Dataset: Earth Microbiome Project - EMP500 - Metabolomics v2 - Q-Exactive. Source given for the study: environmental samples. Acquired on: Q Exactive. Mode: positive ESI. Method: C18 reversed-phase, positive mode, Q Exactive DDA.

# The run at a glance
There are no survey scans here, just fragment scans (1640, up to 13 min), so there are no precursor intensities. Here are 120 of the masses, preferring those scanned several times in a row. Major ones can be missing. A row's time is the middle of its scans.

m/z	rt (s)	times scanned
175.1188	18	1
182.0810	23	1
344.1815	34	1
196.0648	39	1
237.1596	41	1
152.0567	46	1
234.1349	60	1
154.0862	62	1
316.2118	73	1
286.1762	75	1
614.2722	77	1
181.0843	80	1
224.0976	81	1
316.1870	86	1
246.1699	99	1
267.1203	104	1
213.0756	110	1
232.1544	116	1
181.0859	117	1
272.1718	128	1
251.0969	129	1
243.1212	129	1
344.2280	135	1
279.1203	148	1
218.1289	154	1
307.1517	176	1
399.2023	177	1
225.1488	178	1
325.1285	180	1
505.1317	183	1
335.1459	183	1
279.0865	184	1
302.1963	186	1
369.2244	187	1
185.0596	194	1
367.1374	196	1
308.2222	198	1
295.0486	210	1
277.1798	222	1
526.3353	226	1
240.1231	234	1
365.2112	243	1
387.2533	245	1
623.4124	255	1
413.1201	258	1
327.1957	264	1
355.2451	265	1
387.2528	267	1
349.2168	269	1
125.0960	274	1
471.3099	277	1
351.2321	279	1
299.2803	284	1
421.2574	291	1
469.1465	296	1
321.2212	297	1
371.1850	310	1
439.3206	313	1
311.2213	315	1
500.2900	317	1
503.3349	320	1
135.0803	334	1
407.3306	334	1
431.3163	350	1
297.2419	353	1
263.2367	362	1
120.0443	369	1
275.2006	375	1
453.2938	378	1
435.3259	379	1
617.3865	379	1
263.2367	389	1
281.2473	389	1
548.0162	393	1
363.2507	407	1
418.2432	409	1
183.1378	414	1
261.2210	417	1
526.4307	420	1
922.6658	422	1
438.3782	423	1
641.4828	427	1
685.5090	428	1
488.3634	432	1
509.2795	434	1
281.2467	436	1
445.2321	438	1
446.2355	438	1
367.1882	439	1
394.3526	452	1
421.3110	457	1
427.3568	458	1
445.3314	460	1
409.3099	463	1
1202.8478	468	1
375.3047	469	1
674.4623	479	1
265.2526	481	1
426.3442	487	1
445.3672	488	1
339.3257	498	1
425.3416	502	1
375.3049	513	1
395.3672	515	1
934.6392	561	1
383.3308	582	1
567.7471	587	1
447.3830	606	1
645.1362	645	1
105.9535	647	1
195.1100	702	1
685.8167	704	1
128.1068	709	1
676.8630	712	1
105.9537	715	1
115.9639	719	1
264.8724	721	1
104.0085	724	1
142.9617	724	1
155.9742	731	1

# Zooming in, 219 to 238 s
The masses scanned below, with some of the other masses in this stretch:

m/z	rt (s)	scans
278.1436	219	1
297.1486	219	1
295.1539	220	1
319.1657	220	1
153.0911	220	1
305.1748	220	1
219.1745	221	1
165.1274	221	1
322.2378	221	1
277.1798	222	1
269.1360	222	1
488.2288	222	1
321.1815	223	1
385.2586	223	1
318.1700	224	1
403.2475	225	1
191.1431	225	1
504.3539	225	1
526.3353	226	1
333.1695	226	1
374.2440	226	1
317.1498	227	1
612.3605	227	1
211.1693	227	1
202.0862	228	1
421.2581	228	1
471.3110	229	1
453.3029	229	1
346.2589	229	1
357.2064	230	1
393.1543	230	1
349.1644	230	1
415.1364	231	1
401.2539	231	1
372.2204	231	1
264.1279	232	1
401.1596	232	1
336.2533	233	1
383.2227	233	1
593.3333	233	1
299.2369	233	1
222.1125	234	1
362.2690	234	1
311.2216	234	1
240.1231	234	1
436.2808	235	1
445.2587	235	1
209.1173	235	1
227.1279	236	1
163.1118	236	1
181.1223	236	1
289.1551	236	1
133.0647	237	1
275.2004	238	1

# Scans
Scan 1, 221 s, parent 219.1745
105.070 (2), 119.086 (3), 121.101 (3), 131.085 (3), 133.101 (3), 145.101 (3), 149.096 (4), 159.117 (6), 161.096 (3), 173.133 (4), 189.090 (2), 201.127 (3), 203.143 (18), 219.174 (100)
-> The ion is C15H23O+. Confidence 1.00.
Chance of each structure for C15H24O2 [M+H-H2O]+:
- 3,5-Di-tert-butyl-4-hydroxybenzyl alcohol, CC(C)(C)c1cc(CO)cc(C(C)(C)C)c1O (0.20)
- other (0.80)
Peak formulas, by exact mass:
- 105.070 C8H9+
- 119.086 C9H11+
- 131.085 C10H11+ loss of C5H12O
- 133.101 C10H13+ loss of C5H10O
- 145.101 C11H13+ loss of C4H10O
- 149.096 C10H13O+ loss of C5H10
- 159.117 C12H15+ loss of C3H8O
- 161.096 C11H13O+ loss of C4H10
- 173.133 C13H17+ loss of C2H6O
- 203.143 C14H19O+ loss of CH4
- 219.174 C15H23O+ precursor

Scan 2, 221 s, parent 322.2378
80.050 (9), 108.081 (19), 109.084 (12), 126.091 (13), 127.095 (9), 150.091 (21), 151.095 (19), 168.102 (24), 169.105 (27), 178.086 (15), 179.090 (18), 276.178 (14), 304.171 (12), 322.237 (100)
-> Tentative composition C19H32NO3+. Confidence 0.53.
Peak formulas, by exact mass:
- 80.050 C5H6N+
- 108.081 C7H10N+
- 126.091 C7H12NO+
- 150.091 C9H12NO+
- 168.102 C9H14NO2+
- 178.086 C10H12NO2+
- 322.237 C19H32NO3+ precursor

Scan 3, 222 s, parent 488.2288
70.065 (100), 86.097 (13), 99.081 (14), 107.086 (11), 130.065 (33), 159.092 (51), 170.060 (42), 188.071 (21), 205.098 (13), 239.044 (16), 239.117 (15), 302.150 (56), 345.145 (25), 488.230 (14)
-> [M+H]+ of C27H29N5O4; a weak lead is NC(Cc1c[nH]c2ccccc12)C(=O)N1CCCC1C(=O)NC(Cc1c[nH]c2ccccc12)C(=O)O or something close to it. Confidence 0.69.
Peak formulas, by exact mass:
- 70.065 C4H8N+
- 86.097 C5H12N+
- 99.081 C6H11O+
- 107.086 C8H11+
- 130.065 C9H8N+
- 159.092 C10H11N2+
- 170.060 C11H8NO+
- 188.071 C11H10NO2+
- 205.098 C11H13N2O2+
- 239.117 C15H15N2O+
- 302.150 C16H20N3O3+
- 488.230 C27H30N5O4+ precursor

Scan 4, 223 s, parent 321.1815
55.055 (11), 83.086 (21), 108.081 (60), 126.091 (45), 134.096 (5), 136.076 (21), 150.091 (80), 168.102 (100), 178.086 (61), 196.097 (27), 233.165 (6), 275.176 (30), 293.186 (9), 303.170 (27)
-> Ion C17H25N2O4+, likely [M+H]+ of C17H24N2O4; structure open. Confidence 0.91.
Peak formulas, by exact mass:
- 55.055 C4H7+
- 83.086 C6H11+
- 108.081 C7H10N+
- 126.091 C7H12NO+
- 134.096 C9H12N+
- 136.076 C8H10NO+
- 150.091 C9H12NO+
- 168.102 C9H14NO2+
- 178.086 C10H12NO2+
- 196.097 C10H14NO3+
- 233.165 C14H21N2O+ loss of C3H4O3
- 275.176 C16H23N2O2+ loss of CH2O2
- 293.186 C16H25N2O3+ loss of CO
- 303.170 C17H23N2O3+ loss of H2O

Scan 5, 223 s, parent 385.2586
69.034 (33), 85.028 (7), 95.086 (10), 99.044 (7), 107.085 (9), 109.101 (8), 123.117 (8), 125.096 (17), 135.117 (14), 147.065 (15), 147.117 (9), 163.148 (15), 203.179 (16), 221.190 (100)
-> The ion is C21H37O6+. Confidence 0.97.
Peak formulas, by exact mass:
- 69.034 C4H5O+
- 85.028 C4H5O2+
- 95.086 C7H11+
- 99.044 C5H7O2+
- 107.085 C8H11+
- 109.101 C8H13+
- 123.117 C9H15+
- 125.096 C8H13O+
- 135.117 C10H15+
- 147.065 C6H11O4+
- 147.117 C11H15+
- 163.148 C12H19+
- 203.179 C15H23+
- 221.190 C15H25O+

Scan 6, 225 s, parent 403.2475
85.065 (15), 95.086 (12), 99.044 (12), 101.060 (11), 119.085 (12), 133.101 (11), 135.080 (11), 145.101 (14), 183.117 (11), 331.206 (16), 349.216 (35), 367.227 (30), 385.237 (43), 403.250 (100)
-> The ion is C24H35O5+. Confidence 0.99. Likely class: Steroids and steroid derivatives.
Peak formulas, by exact mass:
- 85.065 C5H9O+
- 95.086 C7H11+
- 99.044 C5H7O2+
- 101.060 C5H9O2+
- 119.085 C9H11+
- 133.101 C10H13+
- 135.080 C9H11O+
- 145.101 C11H13+
- 183.117 C14H15+
- 331.206 C24H27O+
- 349.216 C24H29O2+ loss of 3 H2O
- 367.227 C24H31O3+ loss of 2 H2O
- 385.237 C24H33O4+ loss of H2O
- 403.250 C24H35O5+ precursor

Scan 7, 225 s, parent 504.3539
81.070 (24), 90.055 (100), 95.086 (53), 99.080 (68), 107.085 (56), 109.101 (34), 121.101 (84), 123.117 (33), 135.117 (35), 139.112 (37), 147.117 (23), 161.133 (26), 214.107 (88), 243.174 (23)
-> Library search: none. Candidate ion formulas, none certain: C26H50NO8+ 0.18. By mass alone: 147.117 C11H15+, 139.112 C9H15O+, 135.117 C10H15+, 123.117 C9H15+, 109.101 C8H13+, 107.085 C8H11+, 99.080 C6H11O+, 95.086 C7H11+, 90.055 C3H8NO2+, 81.070 C6H9+.

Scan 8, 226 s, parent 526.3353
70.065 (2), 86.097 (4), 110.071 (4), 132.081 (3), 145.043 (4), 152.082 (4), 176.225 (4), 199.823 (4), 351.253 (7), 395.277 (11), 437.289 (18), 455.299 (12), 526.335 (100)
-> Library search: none. No confident formula. By mass alone: 132.081 C9H10N+, 110.071 C5H8N3+, 86.097 C5H12N+, 70.065 C4H8N+. Possible markers: 110.071 (histidine immonium), 86.097 (leucine or isoleucine immonium).

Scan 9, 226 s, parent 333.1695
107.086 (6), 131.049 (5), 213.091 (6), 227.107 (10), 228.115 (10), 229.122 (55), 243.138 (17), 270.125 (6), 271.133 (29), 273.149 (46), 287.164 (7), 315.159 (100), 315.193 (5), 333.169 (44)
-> The ion is C19H25O5+. Confidence 0.98.
Peak formulas, by exact mass:
- 107.086 C8H11+
- 131.049 C9H7O+
- 213.091 C14H13O2+
- 227.107 C15H15O2+
- 229.122 C15H17O2+
- 243.138 C16H19O2+ loss of C3H6O3
- 271.133 C17H19O3+ loss of C2H6O2
- 273.149 C17H21O3+ loss of C2H4O2
- 287.164 C18H23O3+ loss of CH2O2
- 315.159 C19H23O4+ loss of H2O
- 333.169 C19H25O5+ precursor

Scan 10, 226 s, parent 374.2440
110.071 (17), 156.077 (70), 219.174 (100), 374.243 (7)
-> Ion C21H32N3O3+, likely [M+H]+ of C21H31N3O3; structure open. Confidence 0.98. Likely class: Carboxylic acids and derivatives.
Chance of each structure for C21H31N3O3 [M+H]+:
- CC(C)(C)c1cc(CNC(Cc2cnc[nH]2)C(=O)O)cc(C(C)(C)C)c1O (in silico) (0.20)
- other (0.80)
Peak formulas, by exact mass:
- 110.071 C5H8N3+
- 156.077 C6H10N3O2+
- 219.174 C15H23O+
- 374.243 C21H32N3O3+ precursor

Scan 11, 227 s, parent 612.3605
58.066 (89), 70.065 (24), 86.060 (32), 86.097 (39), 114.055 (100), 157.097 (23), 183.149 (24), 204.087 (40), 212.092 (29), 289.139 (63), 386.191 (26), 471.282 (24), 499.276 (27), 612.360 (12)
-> C29H49N5O9, seen as [M+H]+. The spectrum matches Destruxin Ed1, CCC(C)C1NC(=O)C2CCCN2C(=O)C(CC(O)CO)OC(=O)CCNC(=O)C(C)N(C)C(=O)C(C(C)C)N(C)C1=O (MSI level 2). Isomers are not excluded.
Peak formulas, by exact mass:
- 58.066 C3H8N+
- 70.065 C4H8N+
- 86.060 C4H8NO+
- 86.097 C5H12N+
- 114.055 C5H8NO2+
- 157.097 C7H13N2O2+
- 183.149 C10H19N2O+
- 204.087 C8H14NO5+
- 212.092 C10H14NO4+
- 289.139 C12H21N2O6+
- 386.191 C17H28N3O7+
- 499.276 C23H39N4O8+
- 612.360 C29H50N5O9+ precursor

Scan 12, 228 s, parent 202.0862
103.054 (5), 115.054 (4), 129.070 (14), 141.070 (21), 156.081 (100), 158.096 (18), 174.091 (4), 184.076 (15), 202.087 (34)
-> The ion is C12H12NO2+. Confidence 1.00.
Peak formulas, by exact mass:
- 103.054 C8H7+ loss of C4H5NO2
- 115.054 C9H7+ loss of C3H5NO2
- 129.070 C10H9+ loss of C2H3NO2
- 141.070 C11H9+ loss of CH3NO2
- 156.081 C11H10N+ loss of CH2O2
- 158.096 C11H12N+ loss of CO2
- 174.091 C11H12NO+ loss of CO
- 184.076 C12H10NO+ loss of H2O
- 202.087 C12H12NO2+ precursor

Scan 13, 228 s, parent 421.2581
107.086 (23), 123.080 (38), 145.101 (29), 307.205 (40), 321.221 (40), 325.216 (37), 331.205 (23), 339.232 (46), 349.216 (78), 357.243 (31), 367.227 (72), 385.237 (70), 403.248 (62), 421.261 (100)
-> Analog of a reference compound (CC(CCC(=O)O)C1CCC2C3C(=O)C(O)C4CC(O)CCC4(C)C3CCC12C); mass difference +13.9793, +O -H2. Formula C24H36O6, [M+H]+. Treat the relationship as a lead only.
Peak formulas, by exact mass:
- 107.086 C8H11+
- 123.080 C8H11O+
- 145.101 C11H13+
- 307.205 C22H27O+
- 321.221 C23H29O+
- 331.205 C24H27O+
- 339.232 C23H31O2+
- 349.216 C24H29O2+
- 357.243 C23H33O3+ loss of CH2O2 + H2O
- 367.227 C24H31O3+ loss of 3 H2O
- 385.237 C24H33O4+ loss of 2 H2O
- 403.248 C24H35O5+ loss of H2O
- 421.261 C24H37O6+ precursor

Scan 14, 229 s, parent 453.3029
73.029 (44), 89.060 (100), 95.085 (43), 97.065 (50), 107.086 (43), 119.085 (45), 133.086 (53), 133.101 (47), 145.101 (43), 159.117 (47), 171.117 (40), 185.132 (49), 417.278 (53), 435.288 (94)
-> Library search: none. No confident formula. By mass alone: 171.117 C13H15+, 159.117 C12H15+, 145.101 C11H13+, 133.101 C10H13+, 133.086 C6H13O3+, 119.085 C9H11+, 107.086 C8H11+, 97.065 C6H9O+, 95.085 C7H11+, 89.060 C4H9O2+, 73.029 C3H5O2+. Possible markers: 133.086 (polyethylene glycol unit), 89.060 (polyethylene glycol unit).

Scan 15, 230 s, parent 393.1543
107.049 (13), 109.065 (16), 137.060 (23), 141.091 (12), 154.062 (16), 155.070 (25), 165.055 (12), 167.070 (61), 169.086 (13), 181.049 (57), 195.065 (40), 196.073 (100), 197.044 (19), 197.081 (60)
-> The ion is C20H25O8+. Confidence 0.94.
Peak formulas, by exact mass:
- 107.049 C7H7O+
- 109.065 C7H9O+
- 137.060 C8H9O2+
- 141.091 C8H13O2+
- 154.062 C8H10O3+•
- 155.070 C8H11O3+
- 165.055 C9H9O3+
- 167.070 C9H11O3+
- 169.086 C9H13O3+
- 181.049 C9H9O4+
- 195.065 C10H11O4+
- 196.073 C10H12O4+•
- 197.044 C9H9O5+
- 197.081 C10H13O4+

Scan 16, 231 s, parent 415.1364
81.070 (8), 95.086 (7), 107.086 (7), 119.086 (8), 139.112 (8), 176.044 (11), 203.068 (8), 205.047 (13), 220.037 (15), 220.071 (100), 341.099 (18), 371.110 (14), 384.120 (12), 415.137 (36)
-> Tentative composition C20H24NaO8+. Confidence 0.79.
Peak formulas, by exact mass:
- 81.070 C6H9+
- 95.086 C7H11+
- 107.086 C8H11+
- 119.086 C9H11+
- 139.112 C9H15O+
- 176.044 C8H9NaO3+•
- 203.068 C10H12NaO3+
- 205.047 C9H10NaO4+
- 220.037 C11H8O5+•
- 220.071 C10H13NaO4+•
- 341.099 C17H18NaO6+ loss of C3H6O2
- 371.110 C18H20NaO7+ loss of C2H4O
- 415.137 C20H24NaO8+ precursor

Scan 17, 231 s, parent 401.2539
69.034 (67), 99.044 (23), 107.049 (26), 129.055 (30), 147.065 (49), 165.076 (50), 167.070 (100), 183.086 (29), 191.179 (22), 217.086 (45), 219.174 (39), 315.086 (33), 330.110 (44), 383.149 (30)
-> Tentative composition C21H37O7+. Another ion of the same compound would help confirm this. Confidence 0.53.
Peak formulas, by exact mass:
- 69.034 C4H5O+
- 99.044 C5H7O2+
- 107.049 C7H7O+
- 129.055 C6H9O3+
- 147.065 C6H11O4+
- 165.076 C6H13O5+
- 167.070 C9H11O3+
- 183.086 C6H15O6+
- 191.179 C14H23+
- 217.086 C13H13O3+
- 219.174 C15H23O+

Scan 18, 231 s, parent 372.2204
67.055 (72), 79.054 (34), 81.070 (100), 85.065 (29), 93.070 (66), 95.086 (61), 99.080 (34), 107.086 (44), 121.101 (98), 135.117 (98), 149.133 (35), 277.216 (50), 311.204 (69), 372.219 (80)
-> Tentative composition C19H34NO4S+. Confidence 0.55.
Peak formulas, by exact mass:
- 67.055 C5H7+
- 79.054 C6H7+
- 81.070 C6H9+
- 85.065 C5H9O+
- 93.070 C7H9+
- 95.086 C7H11+
- 99.080 C6H11O+
- 107.086 C8H11+
- 135.117 C10H15+
- 149.133 C11H17+
- 277.216 C18H29O2+ loss of CH5NO2S
- 311.204 C18H31O2S+ loss of CH3NO2
- 372.219 C19H34NO4S+ precursor

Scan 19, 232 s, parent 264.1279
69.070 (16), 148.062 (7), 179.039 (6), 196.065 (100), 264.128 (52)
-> Ion C12H18N5S+, likely [M+H]+ of C12H17N5S; structure open. Confidence 0.89.
Chance of each structure for C12H17N5S [M+H]+:
- CSc1nc(NCC=C(C)C)c2ncn(C)c2n1 (0.23)
- CSc1nc(NCC=C(C)C)c2c(ncn2C)n1 (0.10)
- CSc1nc(NCC=C(C)C)c2n[nH]c(C)c2n1 (0.08)
- other (0.59)
Peak formulas, by exact mass:
- 69.070 C5H9+
- 148.062 C6H6N5+
- 179.039 C7H7N4S+ loss of C5H11N
- 196.065 C7H10N5S+ loss of C5H8
- 264.128 C12H18N5S+ precursor

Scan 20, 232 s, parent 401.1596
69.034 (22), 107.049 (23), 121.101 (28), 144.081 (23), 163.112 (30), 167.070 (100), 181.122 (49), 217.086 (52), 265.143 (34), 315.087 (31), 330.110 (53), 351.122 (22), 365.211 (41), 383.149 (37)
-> Tentative composition C22H25O7+. Confidence 0.85.
Peak formulas, by exact mass:
- 69.034 C4H5O+
- 107.049 C7H7O+
- 163.112 C11H15O+
- 167.070 C9H11O3+
- 181.122 C11H17O2+
- 217.086 C13H13O3+
- 265.143 C15H21O4+
- 315.087 C17H15O6+ loss of C5H10O
- 330.110 C18H18O6+•
- 351.122 C21H19O5+
- 383.149 C22H23O6+ loss of H2O

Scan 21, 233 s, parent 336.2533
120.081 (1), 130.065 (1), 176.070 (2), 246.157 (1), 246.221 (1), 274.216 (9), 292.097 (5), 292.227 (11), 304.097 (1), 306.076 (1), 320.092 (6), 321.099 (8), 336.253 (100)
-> Tentative composition C20H34NO3+. Confidence 0.88.
Peak formulas, by exact mass:
- 120.081 C8H10N+
- 130.065 C9H8N+
- 176.070 C10H10NO2+
- 246.221 C17H28N+ loss of C3H6O3
- 274.216 C18H28NO+ loss of C2H6O2
- 292.227 C18H30NO2+ loss of C2H4O
- 336.253 C20H34NO3+ precursor

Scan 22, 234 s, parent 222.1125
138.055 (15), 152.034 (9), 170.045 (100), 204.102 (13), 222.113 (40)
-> Ion C12H16NO3+, likely [M+H]+ of C12H15NO3; structure open. Some main peaks are unassigned, so the spectrum may be mixed.

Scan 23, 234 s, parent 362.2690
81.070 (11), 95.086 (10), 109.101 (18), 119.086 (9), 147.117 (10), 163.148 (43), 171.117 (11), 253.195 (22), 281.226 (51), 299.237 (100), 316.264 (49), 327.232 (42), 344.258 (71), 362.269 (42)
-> The ion is C22H36NO3+. Confidence 0.99.
Peak formulas, by exact mass:
- 81.070 C6H9+
- 95.086 C7H11+
- 109.101 C8H13+
- 119.086 C9H11+
- 147.117 C11H15+
- 163.148 C12H19+
- 171.117 C13H15+
- 253.195 C19H25+
- 281.226 C21H29+
- 299.237 C21H31O+ loss of CH5NO2
- 316.264 C21H34NO+ loss of CH2O2
- 327.232 C22H31O2+ loss of H2O + NH3
- 344.258 C22H34NO2+ loss of H2O
- 362.269 C22H36NO3+ precursor

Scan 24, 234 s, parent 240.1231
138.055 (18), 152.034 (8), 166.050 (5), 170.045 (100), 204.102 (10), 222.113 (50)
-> Ion C12H18NO4+, likely [M+H]+ of C12H17NO4; structure open. Confidence 0.99.
Peak formulas, by exact mass:
- 138.055 C7H8NO2+
- 152.034 C7H6NO3+ loss of C5H12O
- 166.050 C8H8NO3+ loss of C4H10O
- 170.045 C7H8NO4+ loss of C5H10
- 204.102 C12H14NO2+ loss of 2 H2O
- 222.113 C12H16NO3+ loss of H2O

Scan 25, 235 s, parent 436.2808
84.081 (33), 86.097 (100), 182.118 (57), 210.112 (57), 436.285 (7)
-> Tentative composition C23H38N3O5+. Another ion of the same compound would help confirm this. Confidence 0.82.
Peak formulas, by exact mass:
- 84.081 C5H10N+
- 86.097 C5H12N+
- 182.118 C10H16NO2+
- 210.112 C11H16NO3+
- 436.285 C23H38N3O5+ precursor

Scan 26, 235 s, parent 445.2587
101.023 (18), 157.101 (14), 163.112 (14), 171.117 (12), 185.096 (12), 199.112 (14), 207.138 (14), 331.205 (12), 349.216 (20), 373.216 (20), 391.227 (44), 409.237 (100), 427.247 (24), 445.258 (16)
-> The ion is C26H37O6+. Confidence 0.93.
Peak formulas, by exact mass:
- 101.023 C4H5O3+
- 157.101 C12H13+
- 163.112 C11H15O+
- 171.117 C13H15+
- 185.096 C13H13O+
- 199.112 C14H15O+
- 207.138 C13H19O2+
- 331.205 C24H27O+
- 349.216 C24H29O2+
- 373.216 C26H29O2+
- 391.227 C26H31O3+ loss of 3 H2O
- 409.237 C26H33O4+ loss of 2 H2O
- 427.247 C26H35O5+ loss of H2O
- 445.258 C26H37O6+ precursor

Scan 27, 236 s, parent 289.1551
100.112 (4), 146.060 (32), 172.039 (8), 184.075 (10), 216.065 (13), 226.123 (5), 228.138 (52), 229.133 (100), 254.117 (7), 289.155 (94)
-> Ion C16H21N2O3+, likely [M+H]+ of C16H20N2O3; structure open. Confidence 0.76.
Peak formulas, by exact mass:
- 100.112 C6H14N+
- 146.060 C9H8NO+
- 172.039 C10H6NO2+
- 184.075 C12H10NO+
- 216.065 C12H10NO3+ loss of C4H11N
- 226.123 C15H16NO+ loss of CH5NO2
- 228.138 C15H18NO+ loss of CH3NO2
- 229.133 C14H17N2O+ loss of C2H4O2
- 254.117 C16H16NO2+ loss of H2O + NH3
- 289.155 C16H21N2O3+ precursor

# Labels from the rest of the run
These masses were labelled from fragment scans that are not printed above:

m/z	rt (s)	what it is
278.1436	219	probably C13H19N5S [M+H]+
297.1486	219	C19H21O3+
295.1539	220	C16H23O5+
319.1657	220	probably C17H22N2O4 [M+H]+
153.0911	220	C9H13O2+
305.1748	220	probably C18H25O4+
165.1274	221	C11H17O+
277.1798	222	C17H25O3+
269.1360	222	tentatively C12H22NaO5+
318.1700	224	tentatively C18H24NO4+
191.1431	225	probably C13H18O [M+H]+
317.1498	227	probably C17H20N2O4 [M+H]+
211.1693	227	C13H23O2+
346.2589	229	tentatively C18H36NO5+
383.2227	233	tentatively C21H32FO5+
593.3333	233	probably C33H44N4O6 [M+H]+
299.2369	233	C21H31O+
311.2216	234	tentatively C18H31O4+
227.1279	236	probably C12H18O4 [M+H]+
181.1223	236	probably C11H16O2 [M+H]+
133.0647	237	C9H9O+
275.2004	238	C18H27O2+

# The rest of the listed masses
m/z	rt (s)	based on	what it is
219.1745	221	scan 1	C15H23O+
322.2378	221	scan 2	tentatively C19H32NO3+
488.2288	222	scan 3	tentatively NC(Cc1c[nH]c2ccccc12)C(=O)N1CCCC1C(=O)NC(Cc1c[nH]c2ccccc12)C(=O)O or an isomer, C27H29N5O4 [M+H]+
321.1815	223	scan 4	probably C17H24N2O4 [M+H]+
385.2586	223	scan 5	C21H37O6+
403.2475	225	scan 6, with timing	probably [M+H-H2O]+ of the molecule that gives 421.2581 (C24H36O6)
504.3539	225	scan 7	not assigned
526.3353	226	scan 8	not assigned
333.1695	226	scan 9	C19H25O5+
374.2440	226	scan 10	probably C21H31N3O3 [M+H]+
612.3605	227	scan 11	putatively Destruxin Ed1 or an isomer, C29H49N5O9 [M+H]+
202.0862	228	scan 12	C12H12NO2+
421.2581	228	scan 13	probably C24H36O6 [M+H]+
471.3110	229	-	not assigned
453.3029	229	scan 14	not assigned
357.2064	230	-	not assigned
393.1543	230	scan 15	C20H25O8+
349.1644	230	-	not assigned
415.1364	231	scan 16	tentatively C20H24NaO8+
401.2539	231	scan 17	tentatively C21H37O7+
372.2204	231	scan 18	tentatively C19H34NO4S+
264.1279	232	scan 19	probably C12H17N5S [M+H]+
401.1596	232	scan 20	tentatively C22H25O7+
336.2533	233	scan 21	tentatively C20H34NO3+
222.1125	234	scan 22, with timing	probably [M+H-H2O]+ of the molecule that gives 240.1231 (C12H17NO4)
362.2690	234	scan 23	C22H36NO3+
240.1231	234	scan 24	probably C12H17NO4 [M+H]+
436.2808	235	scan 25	tentatively C23H38N3O5+
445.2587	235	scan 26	C26H37O6+
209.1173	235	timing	probably [M+H-H2O]+ of the molecule that gives 227.1279 (C12H18O4)
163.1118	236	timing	probably [M+H-H2O]+ of the molecule that gives 181.1223 (C11H16O2)
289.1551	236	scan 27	probably C16H20N2O3 [M+H]+

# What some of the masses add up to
- At 228 s, 2 masses probably come from one molecule, C24H36O6: 421.2581 [M+H]+ and 403.2475 [M+H-H2O]+.
- At 234 s, 2 masses probably come from one molecule, C12H17NO4: 240.1231 [M+H]+ and 222.1125 [M+H-H2O]+.
- At 236 s, 2 masses probably come from one molecule, C12H18O4: 227.1279 [M+H]+ and 209.1173 [M+H-H2O]+.
- At 236 s, 2 masses probably come from one molecule, C11H16O2: 181.1223 [M+H]+ and 163.1118 [M+H-H2O]+.